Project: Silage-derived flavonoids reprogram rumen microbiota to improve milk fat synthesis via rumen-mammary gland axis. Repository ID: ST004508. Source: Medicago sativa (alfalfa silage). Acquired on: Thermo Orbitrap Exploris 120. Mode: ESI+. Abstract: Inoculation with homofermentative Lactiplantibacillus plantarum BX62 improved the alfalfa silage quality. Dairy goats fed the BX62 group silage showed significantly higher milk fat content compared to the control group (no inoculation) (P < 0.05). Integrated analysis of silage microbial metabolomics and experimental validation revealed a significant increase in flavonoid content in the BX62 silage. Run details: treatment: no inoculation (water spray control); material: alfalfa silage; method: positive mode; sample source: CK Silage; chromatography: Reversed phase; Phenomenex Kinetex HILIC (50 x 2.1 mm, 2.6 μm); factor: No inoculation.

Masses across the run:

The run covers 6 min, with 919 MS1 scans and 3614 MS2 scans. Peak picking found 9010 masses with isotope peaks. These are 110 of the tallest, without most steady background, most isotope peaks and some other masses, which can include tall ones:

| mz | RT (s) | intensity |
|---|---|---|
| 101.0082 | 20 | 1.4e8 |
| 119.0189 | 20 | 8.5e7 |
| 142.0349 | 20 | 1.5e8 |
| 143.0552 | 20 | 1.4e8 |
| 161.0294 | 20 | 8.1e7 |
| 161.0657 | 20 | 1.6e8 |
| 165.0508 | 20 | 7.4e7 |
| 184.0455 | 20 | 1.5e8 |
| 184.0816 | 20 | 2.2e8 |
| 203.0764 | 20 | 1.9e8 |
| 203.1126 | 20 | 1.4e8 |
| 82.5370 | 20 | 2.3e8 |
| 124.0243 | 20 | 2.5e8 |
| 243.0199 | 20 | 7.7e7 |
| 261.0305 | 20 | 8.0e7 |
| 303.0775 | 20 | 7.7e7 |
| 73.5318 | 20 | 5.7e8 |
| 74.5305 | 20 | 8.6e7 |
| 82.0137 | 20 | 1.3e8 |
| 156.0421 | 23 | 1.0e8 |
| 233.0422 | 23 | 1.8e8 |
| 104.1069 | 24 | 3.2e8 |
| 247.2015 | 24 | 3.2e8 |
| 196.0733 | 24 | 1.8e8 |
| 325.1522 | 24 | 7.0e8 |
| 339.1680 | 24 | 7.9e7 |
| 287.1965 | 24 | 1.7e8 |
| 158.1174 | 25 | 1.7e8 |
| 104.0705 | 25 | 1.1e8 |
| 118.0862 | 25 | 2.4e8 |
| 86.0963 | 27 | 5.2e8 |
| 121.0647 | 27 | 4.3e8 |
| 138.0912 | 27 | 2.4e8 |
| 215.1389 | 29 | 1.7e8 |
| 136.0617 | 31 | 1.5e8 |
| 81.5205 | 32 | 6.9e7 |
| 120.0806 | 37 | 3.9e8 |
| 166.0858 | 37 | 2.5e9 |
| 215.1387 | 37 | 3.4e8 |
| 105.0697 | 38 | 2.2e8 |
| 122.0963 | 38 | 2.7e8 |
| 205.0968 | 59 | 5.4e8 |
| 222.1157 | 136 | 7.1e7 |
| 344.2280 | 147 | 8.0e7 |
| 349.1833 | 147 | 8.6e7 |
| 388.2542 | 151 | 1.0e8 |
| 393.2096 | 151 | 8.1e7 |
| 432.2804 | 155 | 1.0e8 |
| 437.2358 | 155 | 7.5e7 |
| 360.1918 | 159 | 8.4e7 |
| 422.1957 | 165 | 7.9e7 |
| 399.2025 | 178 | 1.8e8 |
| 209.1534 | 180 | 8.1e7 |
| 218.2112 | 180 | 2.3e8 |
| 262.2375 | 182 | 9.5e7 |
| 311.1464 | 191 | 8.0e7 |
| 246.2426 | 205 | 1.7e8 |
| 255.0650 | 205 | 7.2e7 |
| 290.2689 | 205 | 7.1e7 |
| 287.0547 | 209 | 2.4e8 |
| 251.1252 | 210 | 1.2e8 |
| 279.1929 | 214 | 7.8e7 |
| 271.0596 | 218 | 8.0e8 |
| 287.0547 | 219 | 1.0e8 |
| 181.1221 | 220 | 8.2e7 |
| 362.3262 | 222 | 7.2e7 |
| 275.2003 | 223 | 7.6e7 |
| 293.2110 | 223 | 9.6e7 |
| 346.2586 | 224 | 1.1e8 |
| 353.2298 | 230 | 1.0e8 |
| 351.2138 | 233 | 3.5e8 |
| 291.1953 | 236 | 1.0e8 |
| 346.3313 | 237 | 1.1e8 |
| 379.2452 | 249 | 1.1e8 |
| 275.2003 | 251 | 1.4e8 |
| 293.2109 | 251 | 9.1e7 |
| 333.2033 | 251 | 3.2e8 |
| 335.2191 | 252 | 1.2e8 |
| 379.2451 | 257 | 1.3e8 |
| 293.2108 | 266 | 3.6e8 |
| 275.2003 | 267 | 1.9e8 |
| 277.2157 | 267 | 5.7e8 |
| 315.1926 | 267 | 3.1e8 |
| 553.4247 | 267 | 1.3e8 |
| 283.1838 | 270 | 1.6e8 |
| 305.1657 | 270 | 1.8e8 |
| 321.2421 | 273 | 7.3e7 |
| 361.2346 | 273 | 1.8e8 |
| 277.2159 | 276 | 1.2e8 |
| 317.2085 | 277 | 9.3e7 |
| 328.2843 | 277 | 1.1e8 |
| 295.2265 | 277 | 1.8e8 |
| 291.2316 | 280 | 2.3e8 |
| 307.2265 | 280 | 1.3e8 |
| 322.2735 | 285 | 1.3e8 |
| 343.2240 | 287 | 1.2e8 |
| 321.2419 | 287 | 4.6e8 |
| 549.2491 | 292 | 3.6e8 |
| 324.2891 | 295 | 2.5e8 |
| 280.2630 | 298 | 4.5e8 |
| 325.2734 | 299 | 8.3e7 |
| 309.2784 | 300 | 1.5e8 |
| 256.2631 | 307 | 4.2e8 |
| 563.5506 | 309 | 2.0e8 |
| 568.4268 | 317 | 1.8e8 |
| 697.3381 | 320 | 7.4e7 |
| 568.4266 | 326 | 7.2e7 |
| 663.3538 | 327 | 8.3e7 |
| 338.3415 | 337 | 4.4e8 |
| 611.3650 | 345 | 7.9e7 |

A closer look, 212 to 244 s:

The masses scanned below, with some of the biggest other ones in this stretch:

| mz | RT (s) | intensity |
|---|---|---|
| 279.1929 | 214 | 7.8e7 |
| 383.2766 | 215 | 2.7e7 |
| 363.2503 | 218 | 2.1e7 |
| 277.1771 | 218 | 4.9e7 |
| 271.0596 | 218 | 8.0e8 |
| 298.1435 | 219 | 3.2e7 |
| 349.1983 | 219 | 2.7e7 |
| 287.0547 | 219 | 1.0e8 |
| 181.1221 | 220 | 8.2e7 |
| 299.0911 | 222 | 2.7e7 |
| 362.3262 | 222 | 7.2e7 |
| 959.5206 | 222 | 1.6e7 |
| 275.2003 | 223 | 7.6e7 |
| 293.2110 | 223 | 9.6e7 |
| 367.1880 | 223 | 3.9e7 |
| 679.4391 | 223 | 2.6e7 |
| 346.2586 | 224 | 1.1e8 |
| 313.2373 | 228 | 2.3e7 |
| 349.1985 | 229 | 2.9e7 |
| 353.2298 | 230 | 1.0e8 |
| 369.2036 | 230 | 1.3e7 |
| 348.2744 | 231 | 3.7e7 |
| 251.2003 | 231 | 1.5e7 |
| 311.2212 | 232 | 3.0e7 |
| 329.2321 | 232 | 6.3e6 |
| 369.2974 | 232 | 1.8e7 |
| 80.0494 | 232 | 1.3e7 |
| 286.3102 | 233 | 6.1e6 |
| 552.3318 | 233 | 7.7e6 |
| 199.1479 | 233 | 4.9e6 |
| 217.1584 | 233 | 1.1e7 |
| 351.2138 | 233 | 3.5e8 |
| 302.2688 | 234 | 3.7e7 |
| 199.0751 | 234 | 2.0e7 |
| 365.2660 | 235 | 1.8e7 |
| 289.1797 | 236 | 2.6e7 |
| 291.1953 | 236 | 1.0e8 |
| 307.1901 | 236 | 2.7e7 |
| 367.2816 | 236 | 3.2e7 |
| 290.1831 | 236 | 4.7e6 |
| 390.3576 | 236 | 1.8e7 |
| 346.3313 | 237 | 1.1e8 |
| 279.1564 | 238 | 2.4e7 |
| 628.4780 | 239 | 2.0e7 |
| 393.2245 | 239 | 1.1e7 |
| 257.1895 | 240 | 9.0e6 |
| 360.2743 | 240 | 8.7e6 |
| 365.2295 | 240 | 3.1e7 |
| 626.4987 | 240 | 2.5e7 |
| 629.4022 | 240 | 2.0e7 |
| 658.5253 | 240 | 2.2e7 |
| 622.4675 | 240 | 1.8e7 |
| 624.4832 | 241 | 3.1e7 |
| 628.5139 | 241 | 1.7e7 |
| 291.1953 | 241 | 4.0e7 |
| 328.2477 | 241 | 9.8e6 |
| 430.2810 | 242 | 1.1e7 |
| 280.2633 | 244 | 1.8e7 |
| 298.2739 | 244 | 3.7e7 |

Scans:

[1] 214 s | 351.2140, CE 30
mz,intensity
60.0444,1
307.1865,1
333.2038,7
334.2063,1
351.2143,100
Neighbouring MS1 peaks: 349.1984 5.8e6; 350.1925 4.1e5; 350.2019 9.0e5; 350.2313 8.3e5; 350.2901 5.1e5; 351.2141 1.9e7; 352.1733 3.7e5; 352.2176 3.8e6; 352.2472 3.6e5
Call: Best ion formula, uncertain: C18H32NaO5+. (p = 0.75).
Annotated peaks: m/z 351.2143 C18H32NaO5+ precursor; m/z 333.2038 C18H30NaO4+ (loss of H2O)

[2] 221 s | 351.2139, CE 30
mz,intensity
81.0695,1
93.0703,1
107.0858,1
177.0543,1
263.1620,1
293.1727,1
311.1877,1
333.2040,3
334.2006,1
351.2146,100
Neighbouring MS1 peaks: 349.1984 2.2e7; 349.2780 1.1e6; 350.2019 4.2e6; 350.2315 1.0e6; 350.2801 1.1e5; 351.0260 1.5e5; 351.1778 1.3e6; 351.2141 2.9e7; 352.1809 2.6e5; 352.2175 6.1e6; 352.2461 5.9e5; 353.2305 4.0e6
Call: Best ion formula, uncertain: C18H32NaO5+. (p = 0.65).
Annotated peaks: m/z 351.2146 C18H32NaO5+ precursor; m/z 333.2040 C18H30NaO4+ (loss of H2O); m/z 293.1727 C15H26NaO4+ (loss of C3H6O); m/z 263.1620 C14H24NaO3+ (loss of C4H8O2); m/z 107.0858 C8H11+; m/z 93.0703 C7H9+; m/z 81.0695 C6H9+
Chance of each structure for C18H32O5 [M+Na]+: 0.17 CCCCCC1CCCCCC(O)CC(O)C(O)C=CC(=O)O1; 0.83 other

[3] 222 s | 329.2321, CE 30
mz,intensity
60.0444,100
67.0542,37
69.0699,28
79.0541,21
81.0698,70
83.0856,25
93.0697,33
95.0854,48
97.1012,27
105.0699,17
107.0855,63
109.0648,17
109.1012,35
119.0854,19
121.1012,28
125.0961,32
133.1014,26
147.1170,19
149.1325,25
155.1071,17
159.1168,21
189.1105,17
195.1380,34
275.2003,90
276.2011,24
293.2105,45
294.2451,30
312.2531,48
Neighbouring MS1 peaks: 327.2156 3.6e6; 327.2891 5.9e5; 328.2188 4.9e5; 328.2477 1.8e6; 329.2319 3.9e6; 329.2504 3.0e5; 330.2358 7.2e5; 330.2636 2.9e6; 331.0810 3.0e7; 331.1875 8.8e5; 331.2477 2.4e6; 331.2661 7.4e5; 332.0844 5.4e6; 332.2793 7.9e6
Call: Best ion formula, uncertain: C18H33O5+. (p = 0.79).
Annotated peaks: m/z 293.2105 C18H29O3+ (loss of 2 H2O); m/z 275.2003 C18H27O2+ (loss of 3 H2O); m/z 195.1380 C12H19O2+; m/z 159.1168 C12H15+; m/z 155.1071 C9H15O2+; m/z 149.1325 C11H17+; m/z 147.1170 C11H15+; m/z 133.1014 C10H13+; m/z 125.0961 C8H13O+; m/z 121.1012 C9H13+; m/z 119.0854 C9H11+; m/z 109.1012 C8H13+; m/z 109.0648 C7H9O+; m/z 107.0855 C8H11+; m/z 105.0699 C8H9+; m/z 97.1012 C7H13+; m/z 95.0854 C7H11+; m/z 93.0697 C7H9+; m/z 83.0856 C6H11+; m/z 81.0698 C6H9+; m/z 79.0541 C6H7+; m/z 69.0699 C5H9+; m/z 67.0542 C5H7+

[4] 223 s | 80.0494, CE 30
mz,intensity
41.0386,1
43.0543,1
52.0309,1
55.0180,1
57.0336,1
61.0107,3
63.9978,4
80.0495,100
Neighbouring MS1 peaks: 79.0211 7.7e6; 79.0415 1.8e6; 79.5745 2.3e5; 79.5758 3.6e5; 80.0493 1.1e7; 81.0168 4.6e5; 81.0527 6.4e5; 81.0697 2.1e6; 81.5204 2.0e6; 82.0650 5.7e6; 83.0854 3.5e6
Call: Best ion formula, uncertain: C5H6N+.

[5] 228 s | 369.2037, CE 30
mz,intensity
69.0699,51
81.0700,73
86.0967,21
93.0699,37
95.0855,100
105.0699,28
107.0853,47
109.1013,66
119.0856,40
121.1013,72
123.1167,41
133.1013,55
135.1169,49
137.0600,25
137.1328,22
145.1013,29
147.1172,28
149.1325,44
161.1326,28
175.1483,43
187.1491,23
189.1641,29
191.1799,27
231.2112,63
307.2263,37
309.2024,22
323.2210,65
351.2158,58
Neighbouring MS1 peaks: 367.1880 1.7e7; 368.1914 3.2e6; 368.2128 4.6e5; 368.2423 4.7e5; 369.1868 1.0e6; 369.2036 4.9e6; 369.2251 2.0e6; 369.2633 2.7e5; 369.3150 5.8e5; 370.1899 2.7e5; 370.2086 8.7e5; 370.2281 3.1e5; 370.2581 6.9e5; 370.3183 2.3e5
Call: Small ions: 161.1326 C12H17+, 149.1325 C11H17+, 147.1172 C11H15+, 145.1013 C11H13+, 137.1328 C10H17+, 137.0600 C8H9O2+, 135.1169 C10H15+, 133.1013 C10H13+, 123.1167 C9H15+, 121.1013 C9H13+, 119.0856 C9H11+, 109.1013 C8H13+, 107.0853 C8H11+, 105.0699 C8H9+, 95.0855 C7H11+, 93.0699 C7H9+, 86.0967 C5H12N+, 81.0700 C6H9+, 69.0699 C5H9+.

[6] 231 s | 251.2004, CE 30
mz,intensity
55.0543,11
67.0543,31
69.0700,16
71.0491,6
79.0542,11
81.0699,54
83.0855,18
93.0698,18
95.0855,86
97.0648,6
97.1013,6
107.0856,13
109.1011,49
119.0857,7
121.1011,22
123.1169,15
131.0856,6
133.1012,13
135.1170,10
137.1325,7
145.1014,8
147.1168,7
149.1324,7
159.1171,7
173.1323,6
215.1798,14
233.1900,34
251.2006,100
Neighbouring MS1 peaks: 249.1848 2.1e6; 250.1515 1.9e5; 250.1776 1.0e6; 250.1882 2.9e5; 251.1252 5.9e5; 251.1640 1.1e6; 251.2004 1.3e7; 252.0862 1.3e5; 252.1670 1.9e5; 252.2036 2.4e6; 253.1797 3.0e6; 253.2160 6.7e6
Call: Ion formula C16H27O2+; adduct and structure open. (p = 1.00). Class: Fatty Acyls.
Annotated peaks: m/z 251.2006 C16H27O2+ precursor; m/z 233.1900 C16H25O+ (loss of H2O); m/z 215.1798 C16H23+ (loss of 2 H2O); m/z 173.1323 C13H17+; m/z 149.1324 C11H17+; m/z 147.1168 C11H15+; m/z 137.1325 C10H17+; m/z 135.1170 C10H15+; m/z 133.1012 C10H13+; m/z 131.0856 C10H11+; m/z 123.1169 C9H15+; m/z 121.1011 C9H13+; m/z 119.0857 C9H11+; m/z 109.1011 C8H13+; m/z 107.0856 C8H11+; m/z 97.1013 C7H13+; m/z 97.0648 C6H9O+; m/z 95.0855 C7H11+; m/z 93.0698 C7H9+; m/z 83.0855 C6H11+; m/z 81.0699 C6H9+; m/z 79.0542 C6H7+; m/z 71.0491 C4H7O+; m/z 69.0700 C5H9+; m/z 67.0543 C5H7+; m/z 55.0543 C4H7+

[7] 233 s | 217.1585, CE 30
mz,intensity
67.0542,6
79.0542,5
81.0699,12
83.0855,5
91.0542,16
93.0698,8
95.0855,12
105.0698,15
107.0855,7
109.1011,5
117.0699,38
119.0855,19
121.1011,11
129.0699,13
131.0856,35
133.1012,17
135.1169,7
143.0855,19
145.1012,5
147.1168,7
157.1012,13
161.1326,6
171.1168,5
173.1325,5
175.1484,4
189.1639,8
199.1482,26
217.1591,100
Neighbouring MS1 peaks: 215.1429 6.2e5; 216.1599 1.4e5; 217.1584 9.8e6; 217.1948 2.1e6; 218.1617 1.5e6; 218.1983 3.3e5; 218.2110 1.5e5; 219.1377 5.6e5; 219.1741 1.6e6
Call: Ion formula C15H21O+; adduct and structure open. (p = 1.00).
Annotated peaks: m/z 217.1591 C15H21O+ precursor; m/z 199.1482 C15H19+ (loss of H2O); m/z 189.1639 C14H21+ (loss of CO); m/z 175.1484 C13H19+ (loss of C2H2O); m/z 173.1325 C13H17+ (loss of C2H4O); m/z 171.1168 C13H15+ (loss of C2H6O); m/z 161.1326 C12H17+ (loss of C3H4O); m/z 157.1012 C12H13+ (loss of C3H8O); m/z 147.1168 C11H15+ (loss of C4H6O); m/z 145.1012 C11H13+ (loss of C4H8O); m/z 143.0855 C11H11+ (loss of C4H10O); m/z 135.1169 C10H15+ (loss of C5H6O); m/z 133.1012 C10H13+ (loss of C5H8O); m/z 131.0856 C10H11+ (loss of C5H10O); m/z 129.0699 C10H9+ (loss of C5H12O); m/z 121.1011 C9H13+ (loss of C6H8O); m/z 119.0855 C9H11+ (loss of C6H10O); m/z 117.0699 C9H9+; m/z 109.1011 C8H13+; m/z 107.0855 C8H11+; m/z 105.0698 C8H9+; m/z 95.0855 C7H11+; m/z 93.0698 C7H9+; m/z 91.0542 C7H7+; m/z 83.0855 C6H11+; m/z 81.0699 C6H9+; m/z 79.0542 C6H7+; m/z 67.0542 C5H7+

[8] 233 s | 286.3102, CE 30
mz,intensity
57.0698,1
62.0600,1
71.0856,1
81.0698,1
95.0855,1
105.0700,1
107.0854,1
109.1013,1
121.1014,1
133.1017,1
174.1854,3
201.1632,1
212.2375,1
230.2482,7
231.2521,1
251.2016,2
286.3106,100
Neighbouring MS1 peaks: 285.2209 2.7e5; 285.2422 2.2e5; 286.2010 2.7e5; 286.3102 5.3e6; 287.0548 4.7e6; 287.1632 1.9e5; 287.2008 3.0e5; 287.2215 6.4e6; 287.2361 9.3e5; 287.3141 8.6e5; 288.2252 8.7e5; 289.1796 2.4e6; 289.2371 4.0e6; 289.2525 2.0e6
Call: Ion formula C18H40NO+; adduct and structure open. (p = 0.99).
Annotated peaks: m/z 286.3106 C18H40NO+ precursor; m/z 230.2482 C14H32NO+ (loss of C4H8); m/z 212.2375 C14H30N+ (loss of C4H10O); m/z 174.1854 C10H24NO+; m/z 109.1013 C8H13+; m/z 95.0855 C7H11+; m/z 81.0698 C6H9+; m/z 71.0856 C5H11+; m/z 62.0600 C2H8NO+; m/z 57.0698 C4H9+

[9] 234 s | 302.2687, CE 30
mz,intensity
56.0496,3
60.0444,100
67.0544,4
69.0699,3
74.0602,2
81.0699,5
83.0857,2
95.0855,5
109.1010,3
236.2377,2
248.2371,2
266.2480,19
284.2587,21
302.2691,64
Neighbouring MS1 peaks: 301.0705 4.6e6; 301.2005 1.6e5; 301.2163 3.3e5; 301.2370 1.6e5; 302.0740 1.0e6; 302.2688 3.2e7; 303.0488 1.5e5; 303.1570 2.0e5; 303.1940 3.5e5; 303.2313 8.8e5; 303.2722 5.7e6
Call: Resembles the [M+H]+ spectrum of Cer 20:0;O3 (m/z 360.3108); the precursor differs by -C3H6O. Ion C17H36NO3+, neutral C17H35NO3. Treat the relationship as a lead only.
Annotated peaks: m/z 302.2691 C17H36NO3+ precursor; m/z 284.2587 C17H34NO2+ (loss of H2O); m/z 266.2480 C17H32NO+ (loss of 2 H2O); m/z 248.2371 C17H30N+ (loss of 3 H2O); m/z 236.2377 C16H30N+; m/z 109.1010 C8H13+; m/z 95.0855 C7H11+; m/z 83.0857 C6H11+; m/z 81.0699 C6H9+; m/z 74.0602 C3H8NO+; m/z 69.0699 C5H9+; m/z 67.0544 C5H7+; m/z 60.0444 C2H6NO+; m/z 56.0496 C3H6N+

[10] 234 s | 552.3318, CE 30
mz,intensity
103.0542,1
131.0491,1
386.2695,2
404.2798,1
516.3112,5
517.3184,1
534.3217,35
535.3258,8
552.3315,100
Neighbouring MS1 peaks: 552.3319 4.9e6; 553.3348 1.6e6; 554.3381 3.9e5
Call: Formula only (level 4): ion C33H46NO6+; adduct uncertain.
Annotated peaks: m/z 552.3315 C33H46NO6+ precursor; m/z 534.3217 C33H44NO5+ (loss of H2O); m/z 516.3112 C33H42NO4+ (loss of 2 H2O); m/z 386.2695 C24H36NO3+

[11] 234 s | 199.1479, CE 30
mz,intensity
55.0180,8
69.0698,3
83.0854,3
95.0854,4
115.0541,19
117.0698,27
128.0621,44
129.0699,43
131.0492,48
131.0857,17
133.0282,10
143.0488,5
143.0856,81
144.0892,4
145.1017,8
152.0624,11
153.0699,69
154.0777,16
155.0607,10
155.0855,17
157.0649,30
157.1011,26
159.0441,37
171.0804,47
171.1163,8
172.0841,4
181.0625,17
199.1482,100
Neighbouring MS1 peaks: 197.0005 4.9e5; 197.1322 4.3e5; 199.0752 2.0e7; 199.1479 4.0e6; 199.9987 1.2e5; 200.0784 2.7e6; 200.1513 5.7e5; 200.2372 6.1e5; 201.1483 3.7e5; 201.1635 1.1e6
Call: Elutes with scan 7, which has this ion among its fragments, so it may be a piece formed before the scan. Going by this scan only: Best ion formula, uncertain: C15H19+. The spectrum may be mixed.

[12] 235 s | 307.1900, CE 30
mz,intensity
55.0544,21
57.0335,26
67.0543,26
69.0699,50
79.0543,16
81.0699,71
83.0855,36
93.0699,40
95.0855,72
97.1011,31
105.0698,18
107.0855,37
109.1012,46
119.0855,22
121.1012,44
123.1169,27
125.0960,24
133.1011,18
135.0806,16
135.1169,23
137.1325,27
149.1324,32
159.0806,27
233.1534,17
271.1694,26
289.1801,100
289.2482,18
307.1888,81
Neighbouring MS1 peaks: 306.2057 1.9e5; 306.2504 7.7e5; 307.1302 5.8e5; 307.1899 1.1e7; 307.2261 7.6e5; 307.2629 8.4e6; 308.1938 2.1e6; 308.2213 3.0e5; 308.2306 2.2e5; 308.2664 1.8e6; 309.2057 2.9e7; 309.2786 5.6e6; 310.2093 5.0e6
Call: Best ion formula, uncertain: C18H27O4+. (p = 0.70).
Annotated peaks: m/z 307.1888 C18H27O4+ precursor; m/z 289.1801 C18H25O3+ (loss of H2O); m/z 271.1694 C18H23O2+ (loss of 2 H2O); m/z 233.1534 C15H21O2+ (loss of C3H6O2); m/z 159.0806 C11H11O+; m/z 149.1324 C11H17+; m/z 137.1325 C10H17+; m/z 135.1169 C10H15+; m/z 135.0806 C9H11O+; m/z 133.1011 C10H13+; m/z 125.0960 C8H13O+; m/z 123.1169 C9H15+; m/z 121.1012 C9H13+; m/z 119.0855 C9H11+; m/z 109.1012 C8H13+; m/z 107.0855 C8H11+; m/z 105.0698 C8H9+; m/z 97.1011 C7H13+; m/z 95.0855 C7H11+; m/z 93.0699 C7H9+; m/z 83.0855 C6H11+; m/z 81.0699 C6H9+; m/z 79.0543 C6H7+; m/z 69.0699 C5H9+; m/z 67.0543 C5H7+; m/z 57.0335 C3H5O+; m/z 55.0544 C4H7+

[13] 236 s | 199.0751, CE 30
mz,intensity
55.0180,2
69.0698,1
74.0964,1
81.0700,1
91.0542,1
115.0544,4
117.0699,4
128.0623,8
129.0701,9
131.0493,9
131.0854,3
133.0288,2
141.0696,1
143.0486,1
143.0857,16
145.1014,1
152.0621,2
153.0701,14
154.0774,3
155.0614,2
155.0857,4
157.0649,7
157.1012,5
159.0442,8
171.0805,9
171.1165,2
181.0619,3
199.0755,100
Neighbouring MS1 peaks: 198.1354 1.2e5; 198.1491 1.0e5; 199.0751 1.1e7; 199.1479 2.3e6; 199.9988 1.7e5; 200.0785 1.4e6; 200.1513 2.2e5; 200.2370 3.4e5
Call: Ion formula C13H11O2+; adduct and structure open. (p = 1.00).
Annotated peaks: m/z 199.0755 C13H11O2+ precursor; m/z 171.0805 C12H11O+ (loss of CO); m/z 159.0442 C10H7O2+ (loss of C3H4); m/z 157.0649 C11H9O+ (loss of C2H2O); m/z 155.0857 C12H11+ (loss of CO2); m/z 154.0774 C12H10+•; m/z 153.0701 C12H9+ (loss of CH2O2); m/z 152.0621 C12H8+•; m/z 143.0857 C11H11+ (loss of C2O2); m/z 143.0486 C10H7O+ (loss of C3H4O); m/z 141.0696 C11H9+ (loss of C2H2O2); m/z 133.0288 C8H5O2+ (loss of C5H6); m/z 131.0493 C9H7O+ (loss of C4H4O); m/z 129.0701 C10H9+ (loss of C3H2O2); m/z 128.0623 C10H8+•; m/z 117.0699 C9H9+ (loss of C4H2O2); m/z 115.0544 C9H7+ (loss of C4H4O2); m/z 91.0542 C7H7+; m/z 55.0180 C3H3O+

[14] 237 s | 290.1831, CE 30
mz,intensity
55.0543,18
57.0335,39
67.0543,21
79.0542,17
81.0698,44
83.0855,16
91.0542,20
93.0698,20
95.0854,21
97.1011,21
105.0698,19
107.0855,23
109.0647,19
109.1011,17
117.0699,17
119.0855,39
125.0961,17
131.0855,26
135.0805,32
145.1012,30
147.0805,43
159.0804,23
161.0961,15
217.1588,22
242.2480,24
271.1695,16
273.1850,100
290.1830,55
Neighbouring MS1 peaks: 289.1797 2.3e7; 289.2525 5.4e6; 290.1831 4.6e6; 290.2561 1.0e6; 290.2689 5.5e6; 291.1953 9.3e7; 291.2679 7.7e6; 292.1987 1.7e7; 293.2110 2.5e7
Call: Ion formula C18H25O3+; adduct and structure open. The selected precursor is its M+1 isotope peak. (p = 0.91) The spectrum may be mixed.

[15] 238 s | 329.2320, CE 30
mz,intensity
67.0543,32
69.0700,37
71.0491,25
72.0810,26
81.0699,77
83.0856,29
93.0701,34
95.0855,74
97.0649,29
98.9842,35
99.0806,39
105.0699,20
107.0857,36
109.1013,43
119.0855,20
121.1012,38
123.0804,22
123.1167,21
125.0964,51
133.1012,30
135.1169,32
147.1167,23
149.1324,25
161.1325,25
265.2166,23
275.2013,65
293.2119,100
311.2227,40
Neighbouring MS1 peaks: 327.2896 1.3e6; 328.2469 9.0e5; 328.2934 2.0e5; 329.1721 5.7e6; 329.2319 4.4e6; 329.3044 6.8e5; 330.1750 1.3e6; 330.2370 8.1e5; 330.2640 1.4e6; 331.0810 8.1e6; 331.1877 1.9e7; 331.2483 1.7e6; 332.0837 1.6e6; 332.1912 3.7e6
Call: Ion formula C18H33O5+; adduct and structure open. (p = 1.00).
Annotated peaks: m/z 311.2227 C18H31O4+ (loss of H2O); m/z 293.2119 C18H29O3+ (loss of 2 H2O); m/z 275.2013 C18H27O2+ (loss of 3 H2O); m/z 265.2166 C17H29O2+ (loss of CH2O2 + H2O); m/z 161.1325 C12H17+; m/z 149.1324 C11H17+; m/z 147.1167 C11H15+; m/z 135.1169 C10H15+; m/z 133.1012 C10H13+; m/z 125.0964 C8H13O+; m/z 123.1167 C9H15+; m/z 123.0804 C8H11O+; m/z 121.1012 C9H13+; m/z 119.0855 C9H11+; m/z 109.1013 C8H13+; m/z 107.0857 C8H11+; m/z 105.0699 C8H9+; m/z 99.0806 C6H11O+; m/z 97.0649 C6H9O+; m/z 95.0855 C7H11+; m/z 93.0701 C7H9+; m/z 83.0856 C6H11+; m/z 81.0699 C6H9+; m/z 71.0491 C4H7O+; m/z 69.0700 C5H9+; m/z 67.0543 C5H7+

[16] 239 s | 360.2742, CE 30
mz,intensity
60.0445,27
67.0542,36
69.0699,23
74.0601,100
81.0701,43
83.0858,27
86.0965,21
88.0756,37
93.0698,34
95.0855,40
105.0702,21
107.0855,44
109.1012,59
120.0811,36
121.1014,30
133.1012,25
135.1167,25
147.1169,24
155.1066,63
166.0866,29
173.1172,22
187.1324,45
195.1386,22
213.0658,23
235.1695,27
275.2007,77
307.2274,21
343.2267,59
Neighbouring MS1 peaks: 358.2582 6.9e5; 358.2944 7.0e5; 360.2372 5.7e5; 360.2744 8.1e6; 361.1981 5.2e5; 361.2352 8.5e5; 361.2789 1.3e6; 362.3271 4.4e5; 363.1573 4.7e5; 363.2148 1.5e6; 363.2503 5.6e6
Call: Ion formula C19H38NO5+; adduct and structure open. (p = 0.99).
Annotated peaks: m/z 307.2274 C19H31O3+ (loss of 2 H2O + NH3); m/z 275.2007 C18H27O2+; m/z 195.1386 C12H19O2+; m/z 187.1324 C10H19O3+; m/z 173.1172 C9H17O3+; m/z 166.0866 C9H12NO2+; m/z 155.1066 C9H15O2+; m/z 147.1169 C11H15+; m/z 135.1167 C10H15+; m/z 133.1012 C10H13+; m/z 121.1014 C9H13+; m/z 109.1012 C8H13+; m/z 107.0855 C8H11+; m/z 105.0702 C8H9+; m/z 95.0855 C7H11+; m/z 93.0698 C7H9+; m/z 83.0858 C6H11+; m/z 81.0701 C6H9+; m/z 69.0699 C5H9+; m/z 67.0542 C5H7+

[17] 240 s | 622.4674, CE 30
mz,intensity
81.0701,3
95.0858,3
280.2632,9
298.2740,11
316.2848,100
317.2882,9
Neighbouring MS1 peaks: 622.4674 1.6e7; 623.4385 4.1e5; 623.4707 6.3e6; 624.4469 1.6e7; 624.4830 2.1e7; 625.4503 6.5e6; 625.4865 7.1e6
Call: Best ion formula, uncertain: C36H64NO7+. (p = 0.73).
Annotated peaks: m/z 316.2848 C18H38NO3+; m/z 298.2740 C18H36NO2+; m/z 280.2632 C18H34NO+

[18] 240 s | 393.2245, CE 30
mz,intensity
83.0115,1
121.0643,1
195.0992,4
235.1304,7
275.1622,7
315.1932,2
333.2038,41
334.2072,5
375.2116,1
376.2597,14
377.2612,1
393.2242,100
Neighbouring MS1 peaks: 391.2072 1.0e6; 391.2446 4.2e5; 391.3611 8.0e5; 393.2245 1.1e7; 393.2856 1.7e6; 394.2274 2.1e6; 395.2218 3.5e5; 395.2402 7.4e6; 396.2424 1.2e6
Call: C20H34NaO6+; most likely C20H34O6 as [M+Na]+. No structure assigned. (p = 0.96).
Annotated peaks: m/z 393.2242 C20H34NaO6+ precursor; m/z 333.2038 C18H30NaO4+ (loss of C2H4O2); m/z 315.1932 C18H28NaO3+ (loss of C2H6O3); m/z 275.1622 C15H24NaO3+; m/z 235.1304 C12H20NaO3+; m/z 195.0992 C9H16NaO3+

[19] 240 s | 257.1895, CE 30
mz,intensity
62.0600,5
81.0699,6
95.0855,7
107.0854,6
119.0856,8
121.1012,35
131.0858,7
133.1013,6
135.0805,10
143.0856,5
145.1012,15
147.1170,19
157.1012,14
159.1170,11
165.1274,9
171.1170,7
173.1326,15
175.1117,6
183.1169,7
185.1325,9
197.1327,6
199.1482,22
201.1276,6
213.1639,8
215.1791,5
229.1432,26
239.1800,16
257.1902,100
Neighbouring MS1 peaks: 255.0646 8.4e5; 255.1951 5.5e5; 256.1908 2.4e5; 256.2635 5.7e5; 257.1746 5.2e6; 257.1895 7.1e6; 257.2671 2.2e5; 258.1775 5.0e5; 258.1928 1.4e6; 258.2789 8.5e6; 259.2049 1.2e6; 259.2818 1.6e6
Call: Ion formula C18H25O+; adduct and structure open. (p = 0.99).
Annotated peaks: m/z 257.1902 C18H25O+ precursor; m/z 239.1800 C18H23+ (loss of H2O); m/z 215.1791 C16H23+ (loss of C2H2O); m/z 213.1639 C16H21+ (loss of C2H4O); m/z 201.1276 C14H17O+ (loss of C4H8); m/z 199.1482 C15H19+ (loss of C3H6O); m/z 197.1327 C15H17+ (loss of C3H8O); m/z 185.1325 C14H17+ (loss of C4H8O); m/z 183.1169 C14H15+ (loss of C4H10O); m/z 175.1117 C12H15O+ (loss of C6H10); m/z 173.1326 C13H17+ (loss of C5H8O); m/z 171.1170 C13H15+ (loss of C5H10O); m/z 165.1274 C11H17O+ (loss of C7H8); m/z 159.1170 C12H15+ (loss of C6H10O); m/z 157.1012 C12H13+; m/z 147.1170 C11H15+; m/z 145.1012 C11H13+; m/z 143.0856 C11H11+; m/z 135.0805 C9H11O+; m/z 133.1013 C10H13+; m/z 131.0858 C10H11+; m/z 121.1012 C9H13+; m/z 119.0856 C9H11+; m/z 107.0854 C8H11+; m/z 95.0855 C7H11+; m/z 81.0699 C6H9+

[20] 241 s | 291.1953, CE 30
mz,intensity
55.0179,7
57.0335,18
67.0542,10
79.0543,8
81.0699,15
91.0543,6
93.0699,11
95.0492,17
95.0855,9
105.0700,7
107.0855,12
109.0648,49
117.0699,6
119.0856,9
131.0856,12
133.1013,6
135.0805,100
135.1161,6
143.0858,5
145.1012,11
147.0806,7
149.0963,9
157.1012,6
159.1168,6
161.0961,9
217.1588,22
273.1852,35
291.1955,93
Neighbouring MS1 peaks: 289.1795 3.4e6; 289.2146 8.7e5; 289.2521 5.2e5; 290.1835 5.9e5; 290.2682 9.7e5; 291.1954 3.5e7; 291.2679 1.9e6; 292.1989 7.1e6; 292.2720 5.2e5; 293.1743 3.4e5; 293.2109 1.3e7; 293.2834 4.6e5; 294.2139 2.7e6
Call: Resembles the [M+H]+ spectrum of 8-[3-oxo-2-[(E)-pent-2-enyl]cyclopenten-1-yl]octanoic acid (CCC=CCC1=C(CCCCCCCC(=O)O)CCC1=O, m/z 293.2111); the precursor differs by -H2. Formula C18H26O3, [M+H]+. Treat the relationship as a lead only.
Annotated peaks: m/z 291.1955 C18H27O3+ precursor; m/z 273.1852 C18H25O2+ (loss of H2O); m/z 161.0961 C11H13O+; m/z 159.1168 C12H15+; m/z 157.1012 C12H13+; m/z 149.0963 C10H13O+; m/z 147.0806 C10H11O+; m/z 145.1012 C11H13+; m/z 143.0858 C11H11+; m/z 135.1161 C10H15+; m/z 135.0805 C9H11O+; m/z 133.1013 C10H13+; m/z 131.0856 C10H11+; m/z 119.0856 C9H11+; m/z 117.0699 C9H9+; m/z 109.0648 C7H9O+; m/z 107.0855 C8H11+; m/z 105.0700 C8H9+; m/z 95.0855 C7H11+; m/z 95.0492 C6H7O+; m/z 93.0699 C7H9+; m/z 91.0543 C7H7+; m/z 81.0699 C6H9+; m/z 79.0543 C6H7+

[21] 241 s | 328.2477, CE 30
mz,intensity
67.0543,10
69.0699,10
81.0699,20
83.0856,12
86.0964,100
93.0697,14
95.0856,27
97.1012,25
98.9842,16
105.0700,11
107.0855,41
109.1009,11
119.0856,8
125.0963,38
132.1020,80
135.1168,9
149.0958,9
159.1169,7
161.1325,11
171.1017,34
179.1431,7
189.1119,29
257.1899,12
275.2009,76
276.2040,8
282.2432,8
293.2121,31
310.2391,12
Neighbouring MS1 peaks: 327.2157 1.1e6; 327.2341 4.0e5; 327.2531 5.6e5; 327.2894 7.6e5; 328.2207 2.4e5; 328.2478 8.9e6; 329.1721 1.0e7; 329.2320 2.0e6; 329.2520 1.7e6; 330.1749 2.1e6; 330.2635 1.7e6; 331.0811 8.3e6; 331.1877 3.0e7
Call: Ion formula C18H34NO4+; adduct and structure open. (p = 0.98).
Annotated peaks: m/z 293.2121 C18H29O3+ (loss of H2O + NH3); m/z 282.2432 C17H32NO2+ (loss of CH2O2); m/z 275.2009 C18H27O2+ (loss of 2 H2O + NH3); m/z 257.1899 C18H25O+; m/z 189.1119 C9H17O4+; m/z 179.1431 C12H19O+; m/z 171.1017 C9H15O3+; m/z 161.1325 C12H17+; m/z 159.1169 C12H15+; m/z 149.0958 C10H13O+; m/z 135.1168 C10H15+; m/z 132.1020 C6H14NO2+; m/z 125.0963 C8H13O+; m/z 119.0856 C9H11+; m/z 109.1009 C8H13+; m/z 107.0855 C8H11+; m/z 105.0700 C8H9+; m/z 97.1012 C7H13+; m/z 95.0856 C7H11+; m/z 93.0697 C7H9+; m/z 86.0964 C5H12N+; m/z 83.0856 C6H11+; m/z 81.0699 C6H9+; m/z 69.0699 C5H9+; m/z 67.0543 C5H7+

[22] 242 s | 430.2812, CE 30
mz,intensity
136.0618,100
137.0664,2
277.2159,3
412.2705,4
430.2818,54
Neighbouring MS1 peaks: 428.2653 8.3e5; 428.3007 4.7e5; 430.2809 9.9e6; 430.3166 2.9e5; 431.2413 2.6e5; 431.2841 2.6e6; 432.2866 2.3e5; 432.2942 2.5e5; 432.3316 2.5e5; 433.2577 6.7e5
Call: Best ion formula, uncertain: C23H36N5O3+. This ion alone may not settle the call. (p = 0.72).
Annotated peaks: m/z 430.2818 C23H36N5O3+ precursor; m/z 136.0618 C5H6N5+

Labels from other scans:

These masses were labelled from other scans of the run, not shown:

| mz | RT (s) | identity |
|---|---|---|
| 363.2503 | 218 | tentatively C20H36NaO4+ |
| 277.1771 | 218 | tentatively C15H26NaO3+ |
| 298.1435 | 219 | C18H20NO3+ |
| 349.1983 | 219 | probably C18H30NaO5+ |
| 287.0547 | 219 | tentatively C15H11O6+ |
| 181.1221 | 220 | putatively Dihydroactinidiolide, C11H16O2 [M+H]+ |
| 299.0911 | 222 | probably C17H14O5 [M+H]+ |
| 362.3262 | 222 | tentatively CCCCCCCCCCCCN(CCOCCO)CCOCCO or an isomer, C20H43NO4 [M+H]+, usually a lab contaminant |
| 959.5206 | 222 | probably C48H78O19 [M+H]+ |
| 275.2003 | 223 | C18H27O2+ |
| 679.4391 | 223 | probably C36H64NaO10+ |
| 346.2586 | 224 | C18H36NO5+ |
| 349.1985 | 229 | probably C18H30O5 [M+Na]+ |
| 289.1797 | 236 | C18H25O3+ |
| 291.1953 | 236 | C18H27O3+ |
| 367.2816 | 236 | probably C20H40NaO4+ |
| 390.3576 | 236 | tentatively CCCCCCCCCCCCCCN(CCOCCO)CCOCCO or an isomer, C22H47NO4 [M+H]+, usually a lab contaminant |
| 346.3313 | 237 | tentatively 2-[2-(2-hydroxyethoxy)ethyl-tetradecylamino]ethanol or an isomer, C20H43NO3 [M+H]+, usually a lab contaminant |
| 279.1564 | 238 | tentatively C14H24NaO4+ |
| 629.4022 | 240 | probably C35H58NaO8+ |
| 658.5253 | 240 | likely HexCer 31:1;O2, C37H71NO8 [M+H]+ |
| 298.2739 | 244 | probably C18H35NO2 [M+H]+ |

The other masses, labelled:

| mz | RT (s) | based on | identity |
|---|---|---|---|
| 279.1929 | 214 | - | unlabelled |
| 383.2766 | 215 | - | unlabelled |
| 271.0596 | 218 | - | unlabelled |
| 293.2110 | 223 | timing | probably [M+H-2H2O]+ of the molecule that gives 346.2586 (C18H32O5) |
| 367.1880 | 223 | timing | probably [M+K]+ of the molecule that gives 346.2586 (C18H32O5) |
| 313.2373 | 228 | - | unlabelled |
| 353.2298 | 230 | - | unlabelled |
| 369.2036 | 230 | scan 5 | unlabelled |
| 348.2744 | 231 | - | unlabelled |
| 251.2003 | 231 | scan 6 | C16H27O2+ |
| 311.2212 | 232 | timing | probably [M+H-H2O]+ of the molecule that gives 329.2321 (tentatively C18H32O5) |
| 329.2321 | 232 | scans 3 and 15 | tentatively C18H33O5+, which with 351.2138 and 311.2212 fits [M+H]+ of C18H32O5 |
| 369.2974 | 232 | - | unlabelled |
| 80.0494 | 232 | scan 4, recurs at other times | tentatively C5H6N+ (perhaps background, or a peak's tail) |
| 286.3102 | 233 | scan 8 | C18H40NO+ |
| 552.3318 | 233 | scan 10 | C33H46NO6+ |
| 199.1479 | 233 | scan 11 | tentatively C15H19+ (the spectrum may be mixed) |
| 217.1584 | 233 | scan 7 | C15H21O+ |
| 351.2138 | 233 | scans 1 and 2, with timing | probably [M+Na]+ of the molecule that gives 329.2321 (tentatively C18H32O5) |
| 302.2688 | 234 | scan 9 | probably C17H35NO3 [M+H]+ |
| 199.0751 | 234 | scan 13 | C13H11O2+ |
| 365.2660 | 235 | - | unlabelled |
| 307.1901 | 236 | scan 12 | tentatively C18H27O4+ |
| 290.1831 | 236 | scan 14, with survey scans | probably an isotope peak of 289.1797 |
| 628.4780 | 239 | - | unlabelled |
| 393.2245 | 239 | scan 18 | probably C20H34O6 [M+Na]+ |
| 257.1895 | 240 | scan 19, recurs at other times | C18H25O+ (perhaps background, or a peak's tail) |
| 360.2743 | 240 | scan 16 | C19H38NO5+ |
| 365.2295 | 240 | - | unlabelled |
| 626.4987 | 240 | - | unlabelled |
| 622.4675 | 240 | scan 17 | tentatively C36H64NO7+ |
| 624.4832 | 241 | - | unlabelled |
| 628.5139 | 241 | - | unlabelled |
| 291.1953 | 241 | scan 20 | probably C18H26O3 [M+H]+ |
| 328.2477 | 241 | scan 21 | C18H34NO4+ |
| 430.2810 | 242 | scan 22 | tentatively C23H36N5O3+ |
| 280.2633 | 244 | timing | probably [M+H-H2O]+ of the molecule that gives 298.2739 (C18H35NO2) |

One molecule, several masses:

- At 224 s, 3 masses probably come from one molecule, C18H32O5: 346.2586 [M+NH4]+, 367.1880 [M+K]+ and 293.2110 [M+H-2H2O]+.
- At 232 s, 3 masses probably come from one molecule, C18H32O5: 329.2321 [M+H]+, 351.2138 [M+Na]+ and 311.2212 [M+H-H2O]+.
- At 244 s, 2 masses probably come from one molecule, C18H35NO2: 298.2739 [M+H]+ and 280.2633 [M+H-H2O]+.